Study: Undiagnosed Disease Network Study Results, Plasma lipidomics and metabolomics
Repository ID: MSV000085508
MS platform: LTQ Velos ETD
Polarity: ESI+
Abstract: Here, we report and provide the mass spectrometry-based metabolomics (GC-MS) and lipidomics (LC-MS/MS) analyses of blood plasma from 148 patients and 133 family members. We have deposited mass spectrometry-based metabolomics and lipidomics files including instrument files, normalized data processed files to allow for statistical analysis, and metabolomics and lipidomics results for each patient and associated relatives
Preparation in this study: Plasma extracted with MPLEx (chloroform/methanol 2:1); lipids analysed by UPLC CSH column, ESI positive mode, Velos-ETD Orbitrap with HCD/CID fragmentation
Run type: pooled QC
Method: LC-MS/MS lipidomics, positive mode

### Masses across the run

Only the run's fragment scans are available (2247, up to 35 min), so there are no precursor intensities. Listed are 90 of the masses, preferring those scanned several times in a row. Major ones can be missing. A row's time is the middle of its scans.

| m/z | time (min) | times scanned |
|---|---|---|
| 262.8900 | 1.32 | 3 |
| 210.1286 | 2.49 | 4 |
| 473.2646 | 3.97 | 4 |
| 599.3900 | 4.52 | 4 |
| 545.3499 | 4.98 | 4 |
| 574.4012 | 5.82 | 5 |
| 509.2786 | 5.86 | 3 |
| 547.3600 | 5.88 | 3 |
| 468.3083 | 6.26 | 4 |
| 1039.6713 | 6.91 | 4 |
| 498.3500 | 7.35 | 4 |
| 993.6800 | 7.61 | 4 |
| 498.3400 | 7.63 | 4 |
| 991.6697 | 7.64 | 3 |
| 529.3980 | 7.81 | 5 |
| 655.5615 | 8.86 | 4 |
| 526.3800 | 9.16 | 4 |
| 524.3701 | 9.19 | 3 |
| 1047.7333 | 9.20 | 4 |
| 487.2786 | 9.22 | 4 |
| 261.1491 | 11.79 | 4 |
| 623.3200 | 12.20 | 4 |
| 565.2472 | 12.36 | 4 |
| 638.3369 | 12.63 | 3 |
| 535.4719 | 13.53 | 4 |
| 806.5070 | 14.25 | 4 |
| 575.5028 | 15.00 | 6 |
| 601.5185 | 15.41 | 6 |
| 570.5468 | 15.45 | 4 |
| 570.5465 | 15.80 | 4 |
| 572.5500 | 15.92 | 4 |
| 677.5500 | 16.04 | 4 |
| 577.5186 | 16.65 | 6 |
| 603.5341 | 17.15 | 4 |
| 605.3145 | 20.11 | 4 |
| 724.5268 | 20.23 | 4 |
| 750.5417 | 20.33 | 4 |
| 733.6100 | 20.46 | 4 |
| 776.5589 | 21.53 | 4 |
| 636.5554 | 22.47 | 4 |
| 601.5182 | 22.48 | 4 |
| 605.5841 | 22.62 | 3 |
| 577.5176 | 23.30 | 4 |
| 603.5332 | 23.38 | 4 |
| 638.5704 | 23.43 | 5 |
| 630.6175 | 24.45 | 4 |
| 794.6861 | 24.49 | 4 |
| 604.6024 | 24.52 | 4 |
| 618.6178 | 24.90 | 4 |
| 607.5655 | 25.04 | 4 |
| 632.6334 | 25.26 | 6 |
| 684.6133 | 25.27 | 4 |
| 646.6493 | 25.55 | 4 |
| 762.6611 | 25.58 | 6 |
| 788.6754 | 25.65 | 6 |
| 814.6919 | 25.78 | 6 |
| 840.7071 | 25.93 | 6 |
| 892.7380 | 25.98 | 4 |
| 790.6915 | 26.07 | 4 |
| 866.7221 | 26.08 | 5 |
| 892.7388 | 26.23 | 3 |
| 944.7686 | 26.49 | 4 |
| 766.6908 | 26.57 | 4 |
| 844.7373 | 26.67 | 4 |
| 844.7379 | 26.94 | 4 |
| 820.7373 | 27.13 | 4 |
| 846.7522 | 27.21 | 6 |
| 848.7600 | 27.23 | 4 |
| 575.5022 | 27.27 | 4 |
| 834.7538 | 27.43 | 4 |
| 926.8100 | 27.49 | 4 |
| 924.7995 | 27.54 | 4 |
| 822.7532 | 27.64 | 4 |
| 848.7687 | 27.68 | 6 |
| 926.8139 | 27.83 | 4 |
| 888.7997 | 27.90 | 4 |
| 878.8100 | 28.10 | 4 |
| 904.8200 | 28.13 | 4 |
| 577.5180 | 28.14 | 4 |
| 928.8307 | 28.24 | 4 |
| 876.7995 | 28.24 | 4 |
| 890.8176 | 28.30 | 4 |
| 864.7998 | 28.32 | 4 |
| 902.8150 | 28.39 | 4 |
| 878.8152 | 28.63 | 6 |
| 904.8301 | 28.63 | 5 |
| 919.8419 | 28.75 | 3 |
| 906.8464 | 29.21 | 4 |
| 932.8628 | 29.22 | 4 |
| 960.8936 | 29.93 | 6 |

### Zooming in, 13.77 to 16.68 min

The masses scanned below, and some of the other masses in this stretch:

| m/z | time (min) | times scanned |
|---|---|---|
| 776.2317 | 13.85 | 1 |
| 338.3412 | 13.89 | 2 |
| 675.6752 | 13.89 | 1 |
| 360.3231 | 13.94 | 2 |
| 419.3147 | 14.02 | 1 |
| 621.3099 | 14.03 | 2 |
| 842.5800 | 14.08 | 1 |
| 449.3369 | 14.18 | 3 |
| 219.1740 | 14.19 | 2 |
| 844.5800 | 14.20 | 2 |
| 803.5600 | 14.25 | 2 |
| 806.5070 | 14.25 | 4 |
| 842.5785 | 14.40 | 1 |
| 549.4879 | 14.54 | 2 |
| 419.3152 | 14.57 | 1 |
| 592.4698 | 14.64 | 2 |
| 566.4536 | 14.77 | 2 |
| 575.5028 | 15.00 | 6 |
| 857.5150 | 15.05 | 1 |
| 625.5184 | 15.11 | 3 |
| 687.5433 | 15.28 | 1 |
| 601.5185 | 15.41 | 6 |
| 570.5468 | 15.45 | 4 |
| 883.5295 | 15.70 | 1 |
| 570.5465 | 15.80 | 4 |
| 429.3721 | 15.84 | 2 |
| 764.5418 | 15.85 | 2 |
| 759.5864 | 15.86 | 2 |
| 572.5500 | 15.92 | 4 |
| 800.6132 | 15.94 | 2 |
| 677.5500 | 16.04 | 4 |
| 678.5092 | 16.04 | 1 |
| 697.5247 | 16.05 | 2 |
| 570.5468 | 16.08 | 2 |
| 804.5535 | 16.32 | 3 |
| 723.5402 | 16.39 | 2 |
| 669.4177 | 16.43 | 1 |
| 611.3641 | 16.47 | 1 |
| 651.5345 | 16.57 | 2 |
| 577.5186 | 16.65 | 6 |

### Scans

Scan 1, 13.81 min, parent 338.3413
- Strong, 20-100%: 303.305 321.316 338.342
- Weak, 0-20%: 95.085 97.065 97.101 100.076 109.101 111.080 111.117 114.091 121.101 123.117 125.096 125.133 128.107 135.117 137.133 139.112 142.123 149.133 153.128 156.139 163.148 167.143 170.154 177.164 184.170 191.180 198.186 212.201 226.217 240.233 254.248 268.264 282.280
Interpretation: Lipid FA 22:1 amide (C22H43NO, [M+H]+), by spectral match. Double-bond position and branching are not determined.
Peak formulas, by exact mass: 338.342 = precursor; 321.316 = C22H41O+ loss of NH3; 303.305 = C22H39+ loss of H2O + NH3; 282.280 = C18H36NO+ loss of C4H8; 268.264 = C17H34NO+ loss of C5H10; 254.248 = C16H32NO+ loss of C6H12; 240.233 = C15H30NO+ loss of C7H14; 226.217 = C14H28NO+; 212.201 = C13H26NO+; 198.186 = C12H24NO+; 184.170 = C11H22NO+; 177.164 = C13H21+; 170.154 = C10H20NO+; 167.143 = C11H19O+; 163.148 = C12H19+; 156.139 = C9H18NO+; 153.128 = C10H17O+; 149.133 = C11H17+; 142.123 = C8H16NO+; 139.112 = C9H15O+; 137.133 = C10H17+; 135.117 = C10H15+; 128.107 = C7H14NO+; 125.133 = C9H17+; 123.117 = C9H15+; 121.101 = C9H13+; 114.091 = C6H12NO+; 111.117 = C8H15+; 109.101 = C8H13+; 97.101 = C7H13+

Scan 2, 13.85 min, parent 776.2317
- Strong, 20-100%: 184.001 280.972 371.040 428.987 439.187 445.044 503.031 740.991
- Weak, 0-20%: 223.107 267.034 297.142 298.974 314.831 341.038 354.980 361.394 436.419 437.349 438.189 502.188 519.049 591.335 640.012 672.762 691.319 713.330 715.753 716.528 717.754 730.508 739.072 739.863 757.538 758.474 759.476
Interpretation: Reads as siloxane background ion. A better scan would help confirm this.

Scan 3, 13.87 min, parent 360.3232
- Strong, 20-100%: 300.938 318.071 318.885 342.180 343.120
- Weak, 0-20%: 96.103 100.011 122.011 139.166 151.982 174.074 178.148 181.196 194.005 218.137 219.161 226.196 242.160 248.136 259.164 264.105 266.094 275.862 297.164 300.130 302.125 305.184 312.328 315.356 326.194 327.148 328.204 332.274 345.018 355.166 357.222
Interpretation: Comes out with scan 1, and the two masses fit one molecule, C22H43NO, as [M+H]+ there and [M+Na]+ here. The ion is then C22H43NNaO+.

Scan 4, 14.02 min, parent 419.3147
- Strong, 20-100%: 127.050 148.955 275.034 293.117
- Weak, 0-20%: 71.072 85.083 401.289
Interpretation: Ion formula C26H43O4+; adduct and structure open. A better scan would help confirm this. Some main peaks are unassigned, so the spectrum may be mixed.

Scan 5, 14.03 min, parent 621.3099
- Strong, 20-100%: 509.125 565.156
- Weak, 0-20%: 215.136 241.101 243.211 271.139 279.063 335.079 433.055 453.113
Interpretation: Ion formula C33H51O7P2+; adduct and structure open. A better scan would help confirm this. Some main peaks are unassigned, so the spectrum may be mixed.

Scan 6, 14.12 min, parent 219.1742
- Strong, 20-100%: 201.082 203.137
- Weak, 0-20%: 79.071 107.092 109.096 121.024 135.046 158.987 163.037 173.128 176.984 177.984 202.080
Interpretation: Ion formula C15H23O+; adduct and structure open. A better scan would help confirm this. Some main peaks are unassigned, so the spectrum may be mixed.

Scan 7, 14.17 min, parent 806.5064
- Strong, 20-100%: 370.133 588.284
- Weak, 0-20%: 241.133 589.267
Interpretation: C48H69N3NaO6+; most likely C48H69N3O6 as [M+Na]+. No structure assigned. A better scan would help confirm this.

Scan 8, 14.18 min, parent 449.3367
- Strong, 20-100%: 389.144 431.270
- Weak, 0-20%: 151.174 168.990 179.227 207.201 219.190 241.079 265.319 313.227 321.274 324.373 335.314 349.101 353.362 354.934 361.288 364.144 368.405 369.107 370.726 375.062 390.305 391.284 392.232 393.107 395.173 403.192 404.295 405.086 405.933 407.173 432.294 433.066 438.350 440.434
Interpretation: Tentative composition C26H45N2O4+. A better scan would help confirm this. Some main peaks are unassigned, so the spectrum may be mixed.

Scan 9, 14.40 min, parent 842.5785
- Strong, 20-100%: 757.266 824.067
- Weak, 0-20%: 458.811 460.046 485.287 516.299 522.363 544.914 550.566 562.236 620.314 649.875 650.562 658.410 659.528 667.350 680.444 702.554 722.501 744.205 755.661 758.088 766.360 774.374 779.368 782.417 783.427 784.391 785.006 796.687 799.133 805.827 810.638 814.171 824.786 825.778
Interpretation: Tentative composition C50H76N5O6+. Another ion of the same compound would help confirm this. Some main peaks are unassigned, so the spectrum may be mixed.

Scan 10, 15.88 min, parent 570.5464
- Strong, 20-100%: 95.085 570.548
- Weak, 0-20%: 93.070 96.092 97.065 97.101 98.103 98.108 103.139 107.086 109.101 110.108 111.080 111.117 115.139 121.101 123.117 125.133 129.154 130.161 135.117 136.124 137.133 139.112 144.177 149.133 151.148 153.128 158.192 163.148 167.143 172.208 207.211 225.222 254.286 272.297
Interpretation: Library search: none. Formula: undetermined. Fragments with one fitting formula: 163.148 C12H19+, 153.128 C10H17O+, 151.148 C11H19+, 149.133 C11H17+, 139.112 C9H15O+, 137.133 C10H17+, 135.117 C10H15+, 125.133 C9H17+, 123.117 C9H15+, 121.101 C9H13+, 111.117 C8H15+, 111.080 C7H11O+, 109.101 C8H13+, 107.086 C8H11+, 97.101 C7H13+, 95.085 C7H11+, 93.070 C7H9+.

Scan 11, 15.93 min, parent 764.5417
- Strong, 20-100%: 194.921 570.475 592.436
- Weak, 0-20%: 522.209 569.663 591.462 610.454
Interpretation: Tentatively the lipid PS 34:0 (C40H78NO10P, [M+H]+). A better scan would help confirm this.
Peak formulas, by exact mass: 592.436 = C31H63NO7P+; 570.475 = C33H64NO6+

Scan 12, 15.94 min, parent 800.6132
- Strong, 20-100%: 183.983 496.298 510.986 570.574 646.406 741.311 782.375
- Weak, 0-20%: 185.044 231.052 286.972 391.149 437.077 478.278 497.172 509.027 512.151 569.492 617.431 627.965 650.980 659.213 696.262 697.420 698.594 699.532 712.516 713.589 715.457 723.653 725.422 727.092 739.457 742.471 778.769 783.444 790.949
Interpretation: Tentative composition C45H87NO8P+. A better scan would help confirm this. Some main peaks are unassigned, so the spectrum may be mixed.

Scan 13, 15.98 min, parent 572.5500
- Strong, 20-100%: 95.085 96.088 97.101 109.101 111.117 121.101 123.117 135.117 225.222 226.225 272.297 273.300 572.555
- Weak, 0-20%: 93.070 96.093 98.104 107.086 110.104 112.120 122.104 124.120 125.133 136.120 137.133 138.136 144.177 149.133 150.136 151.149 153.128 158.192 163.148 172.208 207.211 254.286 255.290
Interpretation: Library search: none. Formula: undetermined. Fragments with one fitting formula: 163.148 C12H19+, 153.128 C10H17O+, 151.149 C11H19+, 149.133 C11H17+, 137.133 C10H17+, 135.117 C10H15+, 125.133 C9H17+, 123.117 C9H15+, 121.101 C9H13+, 111.117 C8H15+, 109.101 C8H13+, 107.086 C8H11+, 97.101 C7H13+, 95.085 C7H11+, 93.070 C7H9+.

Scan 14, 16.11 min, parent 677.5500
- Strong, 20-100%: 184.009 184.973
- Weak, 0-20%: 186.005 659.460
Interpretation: Tentative composition C37H76N2O6P+. The selected precursor is its M+2 isotope peak.

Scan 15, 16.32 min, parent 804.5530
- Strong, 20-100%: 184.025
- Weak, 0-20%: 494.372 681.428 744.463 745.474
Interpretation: Ion formula C46H79NO8P+; adduct and structure open. A better scan would help confirm this.

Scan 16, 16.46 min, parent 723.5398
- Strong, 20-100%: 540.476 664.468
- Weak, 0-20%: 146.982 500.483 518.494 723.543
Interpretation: Tentatively the lipid SM 34:2;O2 (C39H77N2O6P, [M+Na]+).
Peak formulas, by exact mass: 723.543 = precursor; 664.468 = C36H68NNaO6P+ loss of C3H9N; 146.982 = C2H5NaO4P+

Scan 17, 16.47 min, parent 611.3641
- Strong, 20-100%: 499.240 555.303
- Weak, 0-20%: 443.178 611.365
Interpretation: Tentative composition C40H52O3P+.
Structure candidates for C40H51O3P [M+H]+, most likely first: CC(C)(C)c1ccc(OP(Oc2ccc(-c3ccccc3)cc2)Oc2ccc(C(C)(C)C)cc2C(C)(C)C)c(C(C)(C)C)c1 (in silico), p=10%; none of these, p=90%
Peak formulas, by exact mass: 611.365 = precursor; 555.303 = C36H44O3P+ loss of C4H8; 499.240 = C32H36O3P+; 443.178 = C28H28O3P+

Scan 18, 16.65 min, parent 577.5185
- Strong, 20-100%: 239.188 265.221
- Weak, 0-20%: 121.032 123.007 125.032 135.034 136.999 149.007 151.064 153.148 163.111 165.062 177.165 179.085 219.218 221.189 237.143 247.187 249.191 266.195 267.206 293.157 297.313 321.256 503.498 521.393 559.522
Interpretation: Tentative composition C37H69O4+. Some main peaks are unassigned, so the spectrum may be mixed.

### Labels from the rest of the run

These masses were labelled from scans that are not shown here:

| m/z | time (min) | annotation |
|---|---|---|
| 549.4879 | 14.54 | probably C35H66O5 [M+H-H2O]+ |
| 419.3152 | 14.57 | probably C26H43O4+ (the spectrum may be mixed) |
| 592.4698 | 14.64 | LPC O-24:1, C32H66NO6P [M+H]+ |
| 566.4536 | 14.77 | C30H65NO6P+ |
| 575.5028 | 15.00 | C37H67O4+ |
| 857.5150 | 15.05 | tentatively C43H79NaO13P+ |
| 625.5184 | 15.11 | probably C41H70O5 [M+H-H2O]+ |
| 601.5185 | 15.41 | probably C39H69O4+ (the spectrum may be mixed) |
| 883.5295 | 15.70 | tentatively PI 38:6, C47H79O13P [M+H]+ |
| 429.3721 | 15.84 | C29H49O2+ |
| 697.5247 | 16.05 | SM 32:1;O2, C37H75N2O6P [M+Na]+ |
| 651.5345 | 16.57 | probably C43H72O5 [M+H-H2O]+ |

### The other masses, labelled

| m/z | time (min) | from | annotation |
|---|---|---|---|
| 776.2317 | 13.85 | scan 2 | probably a siloxane background ion |
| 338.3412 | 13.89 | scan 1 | putatively FA 22:1 amide, C22H43NO [M+H]+, usually a lab contaminant |
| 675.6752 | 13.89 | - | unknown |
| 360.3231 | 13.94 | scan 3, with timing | probably [M+Na]+ of the molecule that gives 338.3412 (putatively FA 22:1 amide), usually a lab contaminant |
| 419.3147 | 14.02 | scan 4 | probably C26H43O4+ (the spectrum may be mixed) |
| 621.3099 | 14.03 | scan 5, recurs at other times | probably C33H51O7P2+ (the spectrum may be mixed) (perhaps background, or a peak's tail) |
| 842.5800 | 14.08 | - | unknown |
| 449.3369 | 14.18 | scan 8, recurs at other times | tentatively C26H45N2O4+ (the spectrum may be mixed) (perhaps background, or a peak's tail) |
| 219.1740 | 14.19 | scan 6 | probably C15H23O+ (the spectrum may be mixed) |
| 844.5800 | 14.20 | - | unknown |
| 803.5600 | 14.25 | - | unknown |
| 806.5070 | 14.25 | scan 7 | probably C48H69N3O6 [M+Na]+ |
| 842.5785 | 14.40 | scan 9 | tentatively C50H76N5O6+ (the spectrum may be mixed) |
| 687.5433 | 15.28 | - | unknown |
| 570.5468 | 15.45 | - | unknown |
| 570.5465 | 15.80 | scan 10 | unknown |
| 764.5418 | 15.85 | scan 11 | tentatively PS 34:0, C40H78NO10P [M+H]+ |
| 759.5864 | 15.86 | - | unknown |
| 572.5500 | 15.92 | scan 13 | unknown |
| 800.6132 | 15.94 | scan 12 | tentatively C45H87NO8P+ (the spectrum may be mixed) |
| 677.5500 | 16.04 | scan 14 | perhaps an isotope peak of C37H76N2O6P+ |
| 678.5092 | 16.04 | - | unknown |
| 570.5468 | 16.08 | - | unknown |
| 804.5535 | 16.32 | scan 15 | probably C46H79NO8P+ |
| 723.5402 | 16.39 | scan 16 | tentatively SM 34:2;O2, C39H77N2O6P [M+Na]+ |
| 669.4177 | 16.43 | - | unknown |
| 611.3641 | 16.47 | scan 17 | tentatively C40H52O3P+ |
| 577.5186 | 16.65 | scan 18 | tentatively C37H69O4+ (the spectrum may be mixed) |

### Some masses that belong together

- At 13.89 min, 2 masses probably come from one molecule, putatively FA 22:1 amide (C22H43NO), usually a lab contaminant: 338.3412 [M+H]+ and 360.3231 [M+Na]+.